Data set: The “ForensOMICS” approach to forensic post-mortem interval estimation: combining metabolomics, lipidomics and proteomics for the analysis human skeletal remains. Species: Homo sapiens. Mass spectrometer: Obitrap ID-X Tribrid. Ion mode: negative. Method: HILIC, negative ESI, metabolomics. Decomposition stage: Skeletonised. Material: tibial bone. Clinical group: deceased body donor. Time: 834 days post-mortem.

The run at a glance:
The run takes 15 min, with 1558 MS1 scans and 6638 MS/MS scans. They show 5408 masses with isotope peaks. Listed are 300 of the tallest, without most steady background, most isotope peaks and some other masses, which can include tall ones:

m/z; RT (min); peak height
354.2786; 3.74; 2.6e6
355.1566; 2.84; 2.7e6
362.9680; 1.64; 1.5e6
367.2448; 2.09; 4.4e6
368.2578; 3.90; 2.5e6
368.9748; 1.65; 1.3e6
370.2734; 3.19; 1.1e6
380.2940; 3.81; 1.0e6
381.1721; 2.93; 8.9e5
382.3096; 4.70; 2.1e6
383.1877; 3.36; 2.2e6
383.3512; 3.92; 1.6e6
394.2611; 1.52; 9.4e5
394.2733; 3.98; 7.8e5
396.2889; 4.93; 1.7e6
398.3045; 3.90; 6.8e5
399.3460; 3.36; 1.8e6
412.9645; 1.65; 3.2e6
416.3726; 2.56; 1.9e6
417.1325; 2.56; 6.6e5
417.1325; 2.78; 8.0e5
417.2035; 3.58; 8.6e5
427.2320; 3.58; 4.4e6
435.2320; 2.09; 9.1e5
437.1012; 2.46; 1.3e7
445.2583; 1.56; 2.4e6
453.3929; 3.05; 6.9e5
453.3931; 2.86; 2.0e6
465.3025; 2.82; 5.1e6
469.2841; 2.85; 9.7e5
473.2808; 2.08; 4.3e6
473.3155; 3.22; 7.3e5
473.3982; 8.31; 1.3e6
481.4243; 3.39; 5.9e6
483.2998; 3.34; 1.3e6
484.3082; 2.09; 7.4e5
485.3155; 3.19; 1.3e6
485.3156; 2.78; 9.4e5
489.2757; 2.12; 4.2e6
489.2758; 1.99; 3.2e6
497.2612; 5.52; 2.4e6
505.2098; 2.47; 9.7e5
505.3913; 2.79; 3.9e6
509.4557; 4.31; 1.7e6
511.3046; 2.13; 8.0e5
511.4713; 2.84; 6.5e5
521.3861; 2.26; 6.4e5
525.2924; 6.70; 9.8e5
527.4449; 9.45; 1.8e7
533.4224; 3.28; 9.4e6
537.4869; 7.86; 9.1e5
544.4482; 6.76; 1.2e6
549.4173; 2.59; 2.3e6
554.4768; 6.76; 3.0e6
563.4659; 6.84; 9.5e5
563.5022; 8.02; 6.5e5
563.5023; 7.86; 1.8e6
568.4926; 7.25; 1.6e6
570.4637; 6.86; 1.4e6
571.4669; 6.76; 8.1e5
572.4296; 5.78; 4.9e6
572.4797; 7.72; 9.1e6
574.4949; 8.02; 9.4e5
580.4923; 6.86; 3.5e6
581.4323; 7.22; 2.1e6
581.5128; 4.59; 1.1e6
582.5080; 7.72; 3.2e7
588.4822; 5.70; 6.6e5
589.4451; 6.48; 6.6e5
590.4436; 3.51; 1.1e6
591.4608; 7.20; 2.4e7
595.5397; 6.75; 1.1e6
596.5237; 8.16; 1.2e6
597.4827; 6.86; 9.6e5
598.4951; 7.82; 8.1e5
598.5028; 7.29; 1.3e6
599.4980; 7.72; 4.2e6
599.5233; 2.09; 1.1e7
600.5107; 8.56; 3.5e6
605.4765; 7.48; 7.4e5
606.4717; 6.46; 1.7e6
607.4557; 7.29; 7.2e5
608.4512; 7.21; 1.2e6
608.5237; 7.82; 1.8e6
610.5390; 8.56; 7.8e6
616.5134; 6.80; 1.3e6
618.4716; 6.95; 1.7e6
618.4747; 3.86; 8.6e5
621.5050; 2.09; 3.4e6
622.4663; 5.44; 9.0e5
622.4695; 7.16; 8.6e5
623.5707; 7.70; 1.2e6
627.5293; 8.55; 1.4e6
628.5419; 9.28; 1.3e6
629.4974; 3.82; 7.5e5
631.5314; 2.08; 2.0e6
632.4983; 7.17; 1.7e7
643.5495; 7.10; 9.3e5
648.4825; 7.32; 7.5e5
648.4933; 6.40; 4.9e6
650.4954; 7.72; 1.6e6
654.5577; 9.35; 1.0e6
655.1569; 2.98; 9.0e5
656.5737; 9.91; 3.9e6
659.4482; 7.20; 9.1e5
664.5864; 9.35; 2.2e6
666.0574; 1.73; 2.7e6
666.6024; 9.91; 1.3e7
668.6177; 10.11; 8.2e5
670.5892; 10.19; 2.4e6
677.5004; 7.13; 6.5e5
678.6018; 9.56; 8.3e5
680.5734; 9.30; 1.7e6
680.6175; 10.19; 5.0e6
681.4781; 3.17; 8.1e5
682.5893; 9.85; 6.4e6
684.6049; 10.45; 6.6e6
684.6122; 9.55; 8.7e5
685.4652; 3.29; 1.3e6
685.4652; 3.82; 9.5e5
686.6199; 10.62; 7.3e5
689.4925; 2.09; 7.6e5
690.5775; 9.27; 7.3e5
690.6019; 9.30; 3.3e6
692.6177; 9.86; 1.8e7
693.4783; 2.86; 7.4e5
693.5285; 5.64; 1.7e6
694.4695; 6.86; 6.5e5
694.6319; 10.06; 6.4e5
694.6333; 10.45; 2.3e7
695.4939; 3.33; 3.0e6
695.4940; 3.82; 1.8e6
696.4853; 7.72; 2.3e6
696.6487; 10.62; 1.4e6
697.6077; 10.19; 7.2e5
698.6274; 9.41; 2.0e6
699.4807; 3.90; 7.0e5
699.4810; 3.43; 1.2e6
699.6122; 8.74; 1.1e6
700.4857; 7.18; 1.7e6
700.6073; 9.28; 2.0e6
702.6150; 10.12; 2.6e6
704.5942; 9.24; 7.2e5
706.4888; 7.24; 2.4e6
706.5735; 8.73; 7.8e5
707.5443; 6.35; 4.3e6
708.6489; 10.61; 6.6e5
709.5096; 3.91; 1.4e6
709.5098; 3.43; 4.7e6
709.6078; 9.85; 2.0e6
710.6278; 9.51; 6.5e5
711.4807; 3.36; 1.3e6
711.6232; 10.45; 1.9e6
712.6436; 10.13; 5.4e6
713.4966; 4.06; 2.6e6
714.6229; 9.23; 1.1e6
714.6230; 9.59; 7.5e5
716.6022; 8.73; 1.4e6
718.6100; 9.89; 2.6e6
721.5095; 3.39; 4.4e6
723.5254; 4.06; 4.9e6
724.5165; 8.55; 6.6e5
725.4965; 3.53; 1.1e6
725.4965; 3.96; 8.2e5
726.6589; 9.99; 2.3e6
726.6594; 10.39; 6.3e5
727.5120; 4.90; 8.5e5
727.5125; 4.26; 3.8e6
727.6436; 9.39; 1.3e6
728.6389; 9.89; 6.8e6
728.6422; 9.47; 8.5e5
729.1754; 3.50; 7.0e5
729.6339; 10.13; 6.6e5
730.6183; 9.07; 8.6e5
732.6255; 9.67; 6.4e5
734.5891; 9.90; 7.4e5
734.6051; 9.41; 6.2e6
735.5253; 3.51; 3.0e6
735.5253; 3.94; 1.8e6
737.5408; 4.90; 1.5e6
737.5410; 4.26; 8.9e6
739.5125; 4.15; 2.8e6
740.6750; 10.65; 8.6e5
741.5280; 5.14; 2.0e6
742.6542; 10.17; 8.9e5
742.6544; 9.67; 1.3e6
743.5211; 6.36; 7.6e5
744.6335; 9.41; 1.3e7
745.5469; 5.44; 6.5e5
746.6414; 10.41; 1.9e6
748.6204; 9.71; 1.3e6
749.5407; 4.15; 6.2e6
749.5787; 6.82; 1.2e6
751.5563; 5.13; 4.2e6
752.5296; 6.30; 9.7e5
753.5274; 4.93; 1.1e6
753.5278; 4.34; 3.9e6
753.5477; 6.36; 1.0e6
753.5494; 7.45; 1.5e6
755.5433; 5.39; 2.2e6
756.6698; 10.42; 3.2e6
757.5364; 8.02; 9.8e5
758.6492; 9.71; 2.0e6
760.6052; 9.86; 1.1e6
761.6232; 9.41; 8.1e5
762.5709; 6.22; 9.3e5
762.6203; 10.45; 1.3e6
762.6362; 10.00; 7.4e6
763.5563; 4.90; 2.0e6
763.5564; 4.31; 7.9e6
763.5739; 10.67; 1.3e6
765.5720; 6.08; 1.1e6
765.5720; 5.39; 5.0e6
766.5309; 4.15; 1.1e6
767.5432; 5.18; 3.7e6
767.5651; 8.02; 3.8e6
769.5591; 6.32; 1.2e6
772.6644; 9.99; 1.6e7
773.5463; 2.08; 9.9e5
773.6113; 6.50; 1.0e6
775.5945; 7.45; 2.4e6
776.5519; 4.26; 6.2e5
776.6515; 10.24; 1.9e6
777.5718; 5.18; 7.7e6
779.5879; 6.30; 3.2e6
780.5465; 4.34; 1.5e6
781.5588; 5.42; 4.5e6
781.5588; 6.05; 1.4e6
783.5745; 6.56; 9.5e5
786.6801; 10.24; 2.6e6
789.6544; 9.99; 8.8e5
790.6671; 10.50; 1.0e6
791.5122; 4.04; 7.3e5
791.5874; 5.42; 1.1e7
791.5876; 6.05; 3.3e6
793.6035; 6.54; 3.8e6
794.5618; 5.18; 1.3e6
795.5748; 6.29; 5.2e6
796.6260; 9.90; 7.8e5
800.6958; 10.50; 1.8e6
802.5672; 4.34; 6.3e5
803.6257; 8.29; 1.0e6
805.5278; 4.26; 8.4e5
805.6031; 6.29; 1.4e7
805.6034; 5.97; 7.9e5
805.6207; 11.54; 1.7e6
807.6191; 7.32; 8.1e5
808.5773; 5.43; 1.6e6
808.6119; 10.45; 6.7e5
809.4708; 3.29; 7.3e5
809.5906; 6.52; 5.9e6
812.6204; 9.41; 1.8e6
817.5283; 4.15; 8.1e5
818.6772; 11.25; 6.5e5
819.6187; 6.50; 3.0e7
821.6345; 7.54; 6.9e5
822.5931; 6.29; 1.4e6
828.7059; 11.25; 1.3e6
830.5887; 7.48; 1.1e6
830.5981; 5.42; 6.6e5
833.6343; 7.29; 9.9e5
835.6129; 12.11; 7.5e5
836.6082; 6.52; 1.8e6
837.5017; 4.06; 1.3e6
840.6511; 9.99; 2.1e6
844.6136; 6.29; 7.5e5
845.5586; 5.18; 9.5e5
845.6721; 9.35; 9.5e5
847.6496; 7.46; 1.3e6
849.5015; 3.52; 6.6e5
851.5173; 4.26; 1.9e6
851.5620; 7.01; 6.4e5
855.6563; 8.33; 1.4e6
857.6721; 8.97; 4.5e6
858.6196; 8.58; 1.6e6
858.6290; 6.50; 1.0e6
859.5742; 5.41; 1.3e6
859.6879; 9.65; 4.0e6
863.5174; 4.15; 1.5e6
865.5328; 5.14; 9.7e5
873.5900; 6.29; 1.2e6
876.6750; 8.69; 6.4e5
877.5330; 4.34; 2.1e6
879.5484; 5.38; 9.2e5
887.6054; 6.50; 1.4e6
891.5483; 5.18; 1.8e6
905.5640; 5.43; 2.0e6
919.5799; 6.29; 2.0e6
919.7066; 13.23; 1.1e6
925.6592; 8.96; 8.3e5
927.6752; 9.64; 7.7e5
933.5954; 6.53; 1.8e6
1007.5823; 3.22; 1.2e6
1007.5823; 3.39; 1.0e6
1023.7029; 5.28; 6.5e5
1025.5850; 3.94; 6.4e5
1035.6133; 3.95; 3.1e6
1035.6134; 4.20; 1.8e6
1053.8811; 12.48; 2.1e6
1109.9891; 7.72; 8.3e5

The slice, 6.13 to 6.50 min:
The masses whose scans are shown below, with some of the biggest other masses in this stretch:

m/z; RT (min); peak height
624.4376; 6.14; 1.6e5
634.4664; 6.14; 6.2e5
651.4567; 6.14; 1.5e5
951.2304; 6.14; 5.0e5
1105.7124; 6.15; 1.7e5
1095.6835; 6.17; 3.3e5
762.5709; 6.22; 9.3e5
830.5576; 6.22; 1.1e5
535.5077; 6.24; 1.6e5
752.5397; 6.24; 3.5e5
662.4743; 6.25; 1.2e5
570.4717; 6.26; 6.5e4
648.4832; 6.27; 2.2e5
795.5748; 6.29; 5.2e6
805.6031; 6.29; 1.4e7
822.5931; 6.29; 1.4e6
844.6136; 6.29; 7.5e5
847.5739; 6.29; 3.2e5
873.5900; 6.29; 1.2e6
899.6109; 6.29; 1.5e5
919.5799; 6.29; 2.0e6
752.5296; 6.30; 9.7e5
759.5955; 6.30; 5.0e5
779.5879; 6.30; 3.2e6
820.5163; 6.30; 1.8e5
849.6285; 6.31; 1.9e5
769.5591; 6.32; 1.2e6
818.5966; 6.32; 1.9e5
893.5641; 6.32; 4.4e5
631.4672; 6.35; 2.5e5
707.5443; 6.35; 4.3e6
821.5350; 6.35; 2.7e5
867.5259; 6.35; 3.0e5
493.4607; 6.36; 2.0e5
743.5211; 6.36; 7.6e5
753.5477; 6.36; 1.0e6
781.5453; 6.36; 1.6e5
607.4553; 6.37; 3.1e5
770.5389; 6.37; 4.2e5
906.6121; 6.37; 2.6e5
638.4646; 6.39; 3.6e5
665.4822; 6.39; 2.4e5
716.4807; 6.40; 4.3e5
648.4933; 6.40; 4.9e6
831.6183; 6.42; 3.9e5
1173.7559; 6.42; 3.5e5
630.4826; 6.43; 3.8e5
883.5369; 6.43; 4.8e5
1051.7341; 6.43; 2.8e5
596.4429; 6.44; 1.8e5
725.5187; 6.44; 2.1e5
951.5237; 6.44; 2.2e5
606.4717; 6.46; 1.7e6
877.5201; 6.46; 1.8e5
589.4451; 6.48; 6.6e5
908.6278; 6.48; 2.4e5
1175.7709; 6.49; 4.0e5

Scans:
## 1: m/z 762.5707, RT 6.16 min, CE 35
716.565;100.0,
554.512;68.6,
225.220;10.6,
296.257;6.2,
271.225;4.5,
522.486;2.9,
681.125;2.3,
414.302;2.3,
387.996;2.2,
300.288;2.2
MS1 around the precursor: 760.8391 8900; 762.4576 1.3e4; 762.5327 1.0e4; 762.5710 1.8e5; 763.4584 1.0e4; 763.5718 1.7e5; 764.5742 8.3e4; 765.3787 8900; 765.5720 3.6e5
Ion formula C41H80NO11-; adduct and structure open. Likely class: Sphingolipids.
Peaks: 225.220 = C15H29O-; 271.225 = C16H31O3-; 296.257 = C18H34NO2-; 554.512 = C34H68NO4-; 716.565 = C40H78NO9- (CH2O2 lost)

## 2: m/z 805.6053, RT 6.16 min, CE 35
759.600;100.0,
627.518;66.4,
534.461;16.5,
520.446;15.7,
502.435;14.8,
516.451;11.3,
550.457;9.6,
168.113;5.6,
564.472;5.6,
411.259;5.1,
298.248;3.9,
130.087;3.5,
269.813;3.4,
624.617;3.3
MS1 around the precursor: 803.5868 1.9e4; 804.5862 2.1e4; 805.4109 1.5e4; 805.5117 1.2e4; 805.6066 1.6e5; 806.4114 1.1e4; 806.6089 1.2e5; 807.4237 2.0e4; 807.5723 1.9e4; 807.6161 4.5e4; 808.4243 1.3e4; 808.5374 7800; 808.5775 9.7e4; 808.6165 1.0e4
Ion formula probably C45H81N4O8-.
Peaks: 168.113 = C8H14N3O-; 411.259 = C20H35N4O5-; 502.435 = C31H56N3O2-; 516.451 = C32H58N3O2-; 759.600 = C44H79N4O6- (CH2O2 lost)

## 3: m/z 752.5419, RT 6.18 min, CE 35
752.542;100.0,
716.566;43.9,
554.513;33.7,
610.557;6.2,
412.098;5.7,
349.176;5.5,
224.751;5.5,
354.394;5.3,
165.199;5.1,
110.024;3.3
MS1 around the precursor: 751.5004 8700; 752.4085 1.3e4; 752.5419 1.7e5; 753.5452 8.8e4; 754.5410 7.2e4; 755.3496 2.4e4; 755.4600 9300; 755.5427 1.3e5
Elutes with scan 1, and the two masses fit one molecule, C40H79NO9, as [M+HCOO]- there and [M+Cl]- here. Without that clue: Mass differences fit HCl to 716.566. Formula candidates: C40H79ClNO9-, score 0.22.

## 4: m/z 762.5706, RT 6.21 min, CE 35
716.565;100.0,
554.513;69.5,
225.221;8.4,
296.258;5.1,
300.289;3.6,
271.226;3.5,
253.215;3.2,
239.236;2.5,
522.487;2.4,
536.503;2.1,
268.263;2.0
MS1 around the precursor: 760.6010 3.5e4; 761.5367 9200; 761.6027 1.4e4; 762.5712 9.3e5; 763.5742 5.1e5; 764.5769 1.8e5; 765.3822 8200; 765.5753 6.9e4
Ion formula C41H80NO11-; adduct and structure open. Likely class: Sphingolipids.
Peaks: 225.221 = C15H29O-; 296.258 = C18H34NO2-; 554.513 = C34H68NO4-; 716.565 = C40H78NO9- (CH2O2 lost)

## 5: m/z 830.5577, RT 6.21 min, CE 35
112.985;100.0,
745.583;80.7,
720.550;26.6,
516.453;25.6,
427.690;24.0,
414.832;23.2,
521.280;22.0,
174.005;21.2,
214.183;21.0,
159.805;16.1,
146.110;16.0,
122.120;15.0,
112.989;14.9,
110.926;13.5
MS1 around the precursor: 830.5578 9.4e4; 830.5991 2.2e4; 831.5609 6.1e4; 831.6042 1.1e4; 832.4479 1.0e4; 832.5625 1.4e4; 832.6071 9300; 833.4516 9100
Appears at about the same time as scan 1, and together they fit one molecule, C40H79NO9, as [M+HCOO]- there and [M+HCOO+HCOONa]- here. The ion is then C42H81NNaO13-.
Peaks: 112.985 = C2H2NaO4-; 112.989 = C4HO4-; 174.005 = C5H4NO6-

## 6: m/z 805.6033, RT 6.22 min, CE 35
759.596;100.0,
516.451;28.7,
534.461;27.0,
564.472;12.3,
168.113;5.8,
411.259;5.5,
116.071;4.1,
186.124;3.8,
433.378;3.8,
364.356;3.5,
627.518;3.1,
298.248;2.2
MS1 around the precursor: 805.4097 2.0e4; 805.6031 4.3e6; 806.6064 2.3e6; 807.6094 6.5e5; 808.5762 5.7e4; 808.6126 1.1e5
Ion formula probably C45H81N4O8-.
Peaks: 116.071 = C5H10NO2-; 168.113 = C8H14N3O-; 411.259 = C20H35N4O5-; 516.451 = C32H58N3O2-; 759.596 = C44H79N4O6- (CH2O2 lost)

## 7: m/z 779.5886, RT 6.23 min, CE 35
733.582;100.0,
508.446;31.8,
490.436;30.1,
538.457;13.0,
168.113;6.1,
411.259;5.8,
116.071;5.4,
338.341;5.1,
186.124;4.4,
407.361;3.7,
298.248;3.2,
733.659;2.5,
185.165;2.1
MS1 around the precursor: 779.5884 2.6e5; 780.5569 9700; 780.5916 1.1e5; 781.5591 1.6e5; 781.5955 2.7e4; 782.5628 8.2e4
Mass differences fit CH2O2 to 733.582.

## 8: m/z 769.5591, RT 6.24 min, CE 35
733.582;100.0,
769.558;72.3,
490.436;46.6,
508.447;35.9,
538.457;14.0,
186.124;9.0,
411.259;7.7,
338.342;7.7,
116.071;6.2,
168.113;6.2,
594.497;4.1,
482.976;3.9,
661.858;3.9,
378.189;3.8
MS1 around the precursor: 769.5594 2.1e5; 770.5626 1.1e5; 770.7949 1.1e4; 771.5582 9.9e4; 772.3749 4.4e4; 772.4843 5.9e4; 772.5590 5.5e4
Mass differences fit HCl to 733.582.

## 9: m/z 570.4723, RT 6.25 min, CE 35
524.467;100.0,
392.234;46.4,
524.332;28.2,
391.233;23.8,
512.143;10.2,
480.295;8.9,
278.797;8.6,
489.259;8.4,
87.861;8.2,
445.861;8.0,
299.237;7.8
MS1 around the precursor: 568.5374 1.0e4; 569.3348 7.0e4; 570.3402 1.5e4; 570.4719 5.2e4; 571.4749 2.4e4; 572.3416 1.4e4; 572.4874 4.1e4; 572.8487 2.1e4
Ion formula probably C33H64NO6-. Some main peaks are unassigned, so the spectrum may be mixed.

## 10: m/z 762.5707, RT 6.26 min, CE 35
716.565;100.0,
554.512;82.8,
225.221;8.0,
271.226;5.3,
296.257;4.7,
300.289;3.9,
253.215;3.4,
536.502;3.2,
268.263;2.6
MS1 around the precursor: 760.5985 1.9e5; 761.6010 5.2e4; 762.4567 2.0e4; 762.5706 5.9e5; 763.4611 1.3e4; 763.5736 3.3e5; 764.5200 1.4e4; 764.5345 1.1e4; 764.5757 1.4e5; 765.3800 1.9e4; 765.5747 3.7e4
Ion formula C41H80NO11-; adduct and structure open. Likely class: Sphingolipids.
Peaks: 225.221 = C15H29O-; 271.226 = C16H31O3-; 296.257 = C18H34NO2-; 554.512 = C34H68NO4-; 716.565 = C40H78NO9- (CH2O2 lost)

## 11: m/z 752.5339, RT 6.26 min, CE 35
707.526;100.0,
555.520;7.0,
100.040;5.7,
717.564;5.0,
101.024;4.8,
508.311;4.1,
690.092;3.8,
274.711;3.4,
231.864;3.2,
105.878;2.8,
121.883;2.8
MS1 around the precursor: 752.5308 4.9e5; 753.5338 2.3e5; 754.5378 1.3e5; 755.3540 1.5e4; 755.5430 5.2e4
Ion formula C42H74NO10-; adduct and structure open. Likely class: Prenol lipids. This scan alone may not settle the call.
Peaks: 100.040 = C4H6NO2-; 101.024 = C4H5O3-; 508.311 = C24H46NO10-

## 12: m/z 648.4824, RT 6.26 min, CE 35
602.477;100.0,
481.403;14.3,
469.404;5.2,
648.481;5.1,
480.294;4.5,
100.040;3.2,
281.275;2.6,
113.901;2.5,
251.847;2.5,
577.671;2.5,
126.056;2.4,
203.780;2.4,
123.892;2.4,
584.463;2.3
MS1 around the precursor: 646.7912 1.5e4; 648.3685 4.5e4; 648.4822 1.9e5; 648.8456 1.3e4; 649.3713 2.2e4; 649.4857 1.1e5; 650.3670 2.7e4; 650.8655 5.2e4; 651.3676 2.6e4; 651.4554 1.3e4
Mass differences fit CH2O2 to 602.477. Formula candidates: C38H66NO7-, score 0.75. Under C38H66NO7-: fragment formulas: 602.477 C37H64NO5-, 481.403 C33H53O2-, 480.294 C26H42NO7-, 469.404 C32H53O2-.

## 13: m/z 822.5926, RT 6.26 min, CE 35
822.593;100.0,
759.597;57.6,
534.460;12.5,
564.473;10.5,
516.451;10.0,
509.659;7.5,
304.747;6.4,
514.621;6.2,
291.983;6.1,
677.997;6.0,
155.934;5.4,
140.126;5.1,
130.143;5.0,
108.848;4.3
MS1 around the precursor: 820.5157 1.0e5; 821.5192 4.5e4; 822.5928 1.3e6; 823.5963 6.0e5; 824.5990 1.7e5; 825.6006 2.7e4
Elutes with scan 2, and the two masses fit one molecule, C44H80N4O6, as [M+HCOO]- there and [M+NO3]- here. From this scan alone: Ion formula probably C43H84NO13-. Another ion of the same compound would help confirm this.

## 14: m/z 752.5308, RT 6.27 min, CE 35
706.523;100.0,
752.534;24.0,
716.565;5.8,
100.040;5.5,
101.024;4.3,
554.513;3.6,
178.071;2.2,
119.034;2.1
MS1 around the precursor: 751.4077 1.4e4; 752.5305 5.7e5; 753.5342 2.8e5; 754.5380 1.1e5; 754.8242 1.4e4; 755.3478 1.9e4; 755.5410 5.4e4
Ion formula C42H74NO10-; adduct and structure open. Likely class: Prenol lipids.
Peaks: 100.040 = C4H6NO2-; 101.024 = C4H5O3-; 706.523 = C41H72NO8- (CH2O2 lost); 752.534 = C42H74NO10- precursor

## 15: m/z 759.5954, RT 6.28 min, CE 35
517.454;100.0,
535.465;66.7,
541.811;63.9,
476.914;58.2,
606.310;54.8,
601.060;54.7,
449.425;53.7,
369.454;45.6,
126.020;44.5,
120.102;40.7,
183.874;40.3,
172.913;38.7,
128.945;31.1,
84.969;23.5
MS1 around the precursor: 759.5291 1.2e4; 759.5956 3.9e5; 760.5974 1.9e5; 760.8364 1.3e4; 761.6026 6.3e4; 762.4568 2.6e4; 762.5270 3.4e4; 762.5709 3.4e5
Elutes with scan 2, and together they fit one molecule, C44H80N4O6, as [M+HCOO]- there and [M-H]- here. From this scan alone: Unassigned.

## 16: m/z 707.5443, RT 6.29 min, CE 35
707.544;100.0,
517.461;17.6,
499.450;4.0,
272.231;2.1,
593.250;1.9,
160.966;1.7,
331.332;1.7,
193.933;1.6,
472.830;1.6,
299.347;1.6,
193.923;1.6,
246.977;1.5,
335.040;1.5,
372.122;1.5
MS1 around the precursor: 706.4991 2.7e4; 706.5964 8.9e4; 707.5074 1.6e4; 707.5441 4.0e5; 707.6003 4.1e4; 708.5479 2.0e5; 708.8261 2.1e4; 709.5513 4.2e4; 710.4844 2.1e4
Ion formula probably C42H75O8-.
Peaks: 499.450 = C34H59O2-; 517.461 = C34H61O3-; 707.544 = C42H75O8- precursor

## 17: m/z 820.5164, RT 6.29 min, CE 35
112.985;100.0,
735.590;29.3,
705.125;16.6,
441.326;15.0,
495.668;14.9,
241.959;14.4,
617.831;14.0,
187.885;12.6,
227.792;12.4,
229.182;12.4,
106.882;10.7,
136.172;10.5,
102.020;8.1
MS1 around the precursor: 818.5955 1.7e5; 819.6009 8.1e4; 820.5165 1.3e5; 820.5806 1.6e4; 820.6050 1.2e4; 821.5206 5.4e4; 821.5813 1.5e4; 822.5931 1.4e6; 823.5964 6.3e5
Ion formula probably C43H75NNaO12-. Another ion of the same compound would help confirm this. Some main peaks are unassigned, so the spectrum may be mixed.

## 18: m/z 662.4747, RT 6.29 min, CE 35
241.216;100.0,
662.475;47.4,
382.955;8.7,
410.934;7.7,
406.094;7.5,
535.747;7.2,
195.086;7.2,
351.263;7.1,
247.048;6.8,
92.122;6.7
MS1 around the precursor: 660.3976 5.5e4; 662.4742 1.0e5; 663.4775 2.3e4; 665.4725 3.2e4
Tentatively the lipid PE 30:0 (C35H70NO8P, [M-H]-).
Peaks: 241.216 = C15H29O2-; 351.263 = C18H40O4P-; 662.475 = C35H69NO8P- precursor

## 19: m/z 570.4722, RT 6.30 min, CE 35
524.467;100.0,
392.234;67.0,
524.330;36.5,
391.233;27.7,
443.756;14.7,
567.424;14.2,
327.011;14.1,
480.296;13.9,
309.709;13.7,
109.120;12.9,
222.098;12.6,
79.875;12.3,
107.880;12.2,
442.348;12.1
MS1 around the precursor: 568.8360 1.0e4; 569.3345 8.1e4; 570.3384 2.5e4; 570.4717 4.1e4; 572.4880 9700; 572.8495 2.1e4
Ion formula probably C33H64NO6-. This scan alone may not settle the call. Some main peaks are unassigned, so the spectrum may be mixed.

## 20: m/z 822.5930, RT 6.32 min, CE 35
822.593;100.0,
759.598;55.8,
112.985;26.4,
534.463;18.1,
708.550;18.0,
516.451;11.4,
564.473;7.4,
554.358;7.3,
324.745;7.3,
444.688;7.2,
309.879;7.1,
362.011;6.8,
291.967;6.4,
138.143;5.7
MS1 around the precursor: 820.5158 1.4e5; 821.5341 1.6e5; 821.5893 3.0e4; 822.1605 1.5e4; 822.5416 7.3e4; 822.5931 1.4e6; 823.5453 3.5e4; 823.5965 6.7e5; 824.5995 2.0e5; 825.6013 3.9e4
Comes out with scan 2, and together they fit one molecule, C44H80N4O6, as [M+HCOO]- there and [M+NO3]- here. Going by this scan only: Ion formula probably C43H84NO13-. Another ion of the same compound would help confirm this.

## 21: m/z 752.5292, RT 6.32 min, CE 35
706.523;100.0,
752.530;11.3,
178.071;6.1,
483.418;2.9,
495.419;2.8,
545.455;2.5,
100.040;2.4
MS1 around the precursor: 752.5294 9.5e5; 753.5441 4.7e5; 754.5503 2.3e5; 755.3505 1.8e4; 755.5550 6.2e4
Ion formula C42H74NO10-; adduct and structure open. Likely class: Prenol lipids.
Peaks: 178.071 = C6H12NO5-; 706.523 = C41H72NO8- (CH2O2 lost); 752.530 = C42H74NO10- precursor

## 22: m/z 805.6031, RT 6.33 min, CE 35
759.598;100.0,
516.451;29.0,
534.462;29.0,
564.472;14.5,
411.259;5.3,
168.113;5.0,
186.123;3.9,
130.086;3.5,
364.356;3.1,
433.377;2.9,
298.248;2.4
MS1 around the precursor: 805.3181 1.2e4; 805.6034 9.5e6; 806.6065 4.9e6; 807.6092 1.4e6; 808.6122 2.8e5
Ion formula probably C45H81N4O8-.
Peaks: 168.113 = C8H14N3O-; 411.259 = C20H35N4O5-; 516.451 = C32H58N3O2-; 759.598 = C44H79N4O6- (CH2O2 lost)

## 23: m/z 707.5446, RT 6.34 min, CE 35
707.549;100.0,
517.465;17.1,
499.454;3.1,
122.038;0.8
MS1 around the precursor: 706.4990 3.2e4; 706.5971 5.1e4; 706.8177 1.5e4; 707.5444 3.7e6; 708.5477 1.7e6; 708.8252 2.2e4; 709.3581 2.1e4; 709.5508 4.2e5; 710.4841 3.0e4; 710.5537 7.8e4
Ion formula probably C42H75O8-.
Peaks: 499.454 = C34H59O2-; 517.465 = C34H61O3-; 707.549 = C42H75O8- precursor

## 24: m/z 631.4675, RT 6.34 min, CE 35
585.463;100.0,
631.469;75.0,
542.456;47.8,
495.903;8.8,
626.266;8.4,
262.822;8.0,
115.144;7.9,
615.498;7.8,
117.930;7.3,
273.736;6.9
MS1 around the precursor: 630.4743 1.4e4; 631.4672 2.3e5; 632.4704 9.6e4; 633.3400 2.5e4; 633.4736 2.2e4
Mass differences fit CH2O2 to 585.463. Formula candidates: C37H63N2O6-, score 0.51. Under C37H63N2O6-: fragments: 585.463 C36H61N2O4-, 542.456 C35H60NO3-.

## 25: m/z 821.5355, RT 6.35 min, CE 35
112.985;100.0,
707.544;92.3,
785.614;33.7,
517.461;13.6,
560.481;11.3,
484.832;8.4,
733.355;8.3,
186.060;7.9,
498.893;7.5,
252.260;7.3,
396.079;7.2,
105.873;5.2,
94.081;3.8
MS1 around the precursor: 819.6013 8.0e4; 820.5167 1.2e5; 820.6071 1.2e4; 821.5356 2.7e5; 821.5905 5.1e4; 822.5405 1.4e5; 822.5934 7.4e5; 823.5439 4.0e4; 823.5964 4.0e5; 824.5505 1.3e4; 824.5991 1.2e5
Elutes with scan 16, and together they fit one molecule, C42H76O8, as [M-H]- there and [M+CF3COO]- here. So this ion is probably C44H76F3O10-.
Peaks: 112.985 = C2F3O2-

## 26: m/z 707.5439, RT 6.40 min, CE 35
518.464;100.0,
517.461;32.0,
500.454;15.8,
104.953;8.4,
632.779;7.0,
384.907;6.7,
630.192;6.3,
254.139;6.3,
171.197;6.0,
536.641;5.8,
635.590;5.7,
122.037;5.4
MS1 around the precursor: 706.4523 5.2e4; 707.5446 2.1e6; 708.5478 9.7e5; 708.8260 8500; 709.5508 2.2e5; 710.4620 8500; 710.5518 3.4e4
Ion formula probably C42H75O8-.
Peaks: 517.461 = C34H61O3-

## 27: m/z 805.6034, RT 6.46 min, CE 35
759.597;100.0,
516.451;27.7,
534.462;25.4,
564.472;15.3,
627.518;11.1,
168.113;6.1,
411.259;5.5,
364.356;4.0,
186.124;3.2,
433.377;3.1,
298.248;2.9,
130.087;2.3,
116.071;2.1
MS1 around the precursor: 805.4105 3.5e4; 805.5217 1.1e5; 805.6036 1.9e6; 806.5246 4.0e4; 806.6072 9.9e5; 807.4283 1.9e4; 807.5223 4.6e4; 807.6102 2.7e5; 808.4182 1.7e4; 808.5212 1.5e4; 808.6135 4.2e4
Ion formula probably C45H81N4O8-.
Peaks: 168.113 = C8H14N3O-; 411.259 = C20H35N4O5-; 516.451 = C32H58N3O2-; 759.597 = C44H79N4O6- (CH2O2 lost)

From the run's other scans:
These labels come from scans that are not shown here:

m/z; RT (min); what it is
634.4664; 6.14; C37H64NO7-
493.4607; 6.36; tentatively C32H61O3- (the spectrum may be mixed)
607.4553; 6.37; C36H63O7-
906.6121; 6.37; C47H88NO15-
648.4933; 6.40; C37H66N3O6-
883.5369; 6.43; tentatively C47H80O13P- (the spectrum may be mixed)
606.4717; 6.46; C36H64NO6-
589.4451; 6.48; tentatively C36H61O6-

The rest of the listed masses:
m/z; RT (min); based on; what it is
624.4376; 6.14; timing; probably [M+Cl]- of the molecule that gives 634.4664 (C36H63NO5)
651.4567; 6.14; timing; probably [M+NO3]- of the molecule that gives 634.4664 (C36H63NO5)
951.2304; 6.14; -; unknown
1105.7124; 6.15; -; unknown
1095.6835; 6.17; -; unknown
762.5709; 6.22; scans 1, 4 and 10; C41H80NO11-, which with 752.5397 and 830.5576 fits [M+HCOO]- of C40H79NO9
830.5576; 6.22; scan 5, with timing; probably [M+HCOO+HCOONa]- of the molecule that gives 762.5709 (C40H79NO9)
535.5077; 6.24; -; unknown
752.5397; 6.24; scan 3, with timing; probably [M+Cl]- of the molecule that gives 762.5709 (C40H79NO9)
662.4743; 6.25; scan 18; tentatively PE 30:0, C35H70NO8P [M-H]-
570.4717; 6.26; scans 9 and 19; tentatively C33H64NO6- (the spectrum may be mixed)
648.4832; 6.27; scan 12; unknown
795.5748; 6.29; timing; probably [M+Cl]- of the molecule that gives 805.6031 (tentatively C44H80N4O6)
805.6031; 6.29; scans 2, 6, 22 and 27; tentatively C45H81N4O8-, which with 759.5955, 795.5748 and 873.5900 fits [M+HCOO]- of C44H80N4O6
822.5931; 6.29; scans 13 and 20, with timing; tentatively C43H84NO13-, though it may just be [M+NO3]- of the molecule that gives 805.6031 (tentatively C44H80N4O6)
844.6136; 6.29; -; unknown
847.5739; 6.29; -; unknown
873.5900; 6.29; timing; probably [M+HCOO+HCOONa]- of the molecule that gives 805.6031 (tentatively C44H80N4O6)
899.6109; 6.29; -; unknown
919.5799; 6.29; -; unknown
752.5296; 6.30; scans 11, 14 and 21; probably C42H74NO10-
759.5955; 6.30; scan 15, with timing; probably [M-H]- of the molecule that gives 805.6031 (tentatively C44H80N4O6)
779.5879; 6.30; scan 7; unknown
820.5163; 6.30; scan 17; tentatively C43H75NNaO12- (the spectrum may be mixed)
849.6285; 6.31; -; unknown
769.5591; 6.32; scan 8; unknown
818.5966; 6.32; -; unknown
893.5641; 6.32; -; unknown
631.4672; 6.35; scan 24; unknown
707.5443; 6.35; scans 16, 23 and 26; tentatively C42H75O8-, which with 753.5477, 743.5211, 770.5389 and 821.5350 fits [M-H]- of C42H76O8
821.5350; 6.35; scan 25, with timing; probably [M+CF3COO]- of the molecule that gives 707.5443 (tentatively C42H76O8)
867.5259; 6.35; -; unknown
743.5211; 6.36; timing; probably [M+Cl]- of the molecule that gives 707.5443 (tentatively C42H76O8)
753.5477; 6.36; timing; probably [M+HCOO]- of the molecule that gives 707.5443 (tentatively C42H76O8)
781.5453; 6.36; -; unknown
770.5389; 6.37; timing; probably [M+NO3]- of the molecule that gives 707.5443 (tentatively C42H76O8)
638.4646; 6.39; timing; probably [M+Cl]- of the molecule that gives 648.4933 (C36H65N3O4)
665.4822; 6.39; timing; probably [M+NO3]- of the molecule that gives 648.4933 (C36H65N3O4)
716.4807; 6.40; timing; probably [M+HCOO+HCOONa]- of the molecule that gives 648.4933 (C36H65N3O4)
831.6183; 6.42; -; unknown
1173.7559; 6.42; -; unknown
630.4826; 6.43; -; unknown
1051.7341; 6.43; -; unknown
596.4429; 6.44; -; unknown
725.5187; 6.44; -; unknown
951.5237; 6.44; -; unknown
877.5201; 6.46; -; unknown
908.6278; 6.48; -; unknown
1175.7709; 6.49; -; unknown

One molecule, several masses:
- At 6.14 min, 3 masses probably come from one molecule, C36H63NO5: 634.4664 [M+HCOO]-, 624.4376 [M+Cl]- and 651.4567 [M+NO3]-.
- At 6.22 min, 3 masses probably come from one molecule, C40H79NO9: 762.5709 [M+HCOO]-, 752.5397 [M+Cl]- and 830.5576 [M+HCOO+HCOONa]-.
- At 6.29 min, 4 masses probably come from one molecule, C44H80N4O6: 805.6031 [M+HCOO]-, 759.5955 [M-H]-, 795.5748 [M+Cl]- and 873.5900 [M+HCOO+HCOONa]-.
- At 6.35 min, 5 masses probably come from one molecule, C42H76O8: 707.5443 [M-H]-, 753.5477 [M+HCOO]-, 743.5211 [M+Cl]-, 770.5389 [M+NO3]- and 821.5350 [M+CF3COO]-.
- At 6.40 min, 4 masses probably come from one molecule, C36H65N3O4: 648.4933 [M+HCOO]-, 638.4646 [M+Cl]-, 665.4822 [M+NO3]- and 716.4807 [M+HCOO+HCOONa]-.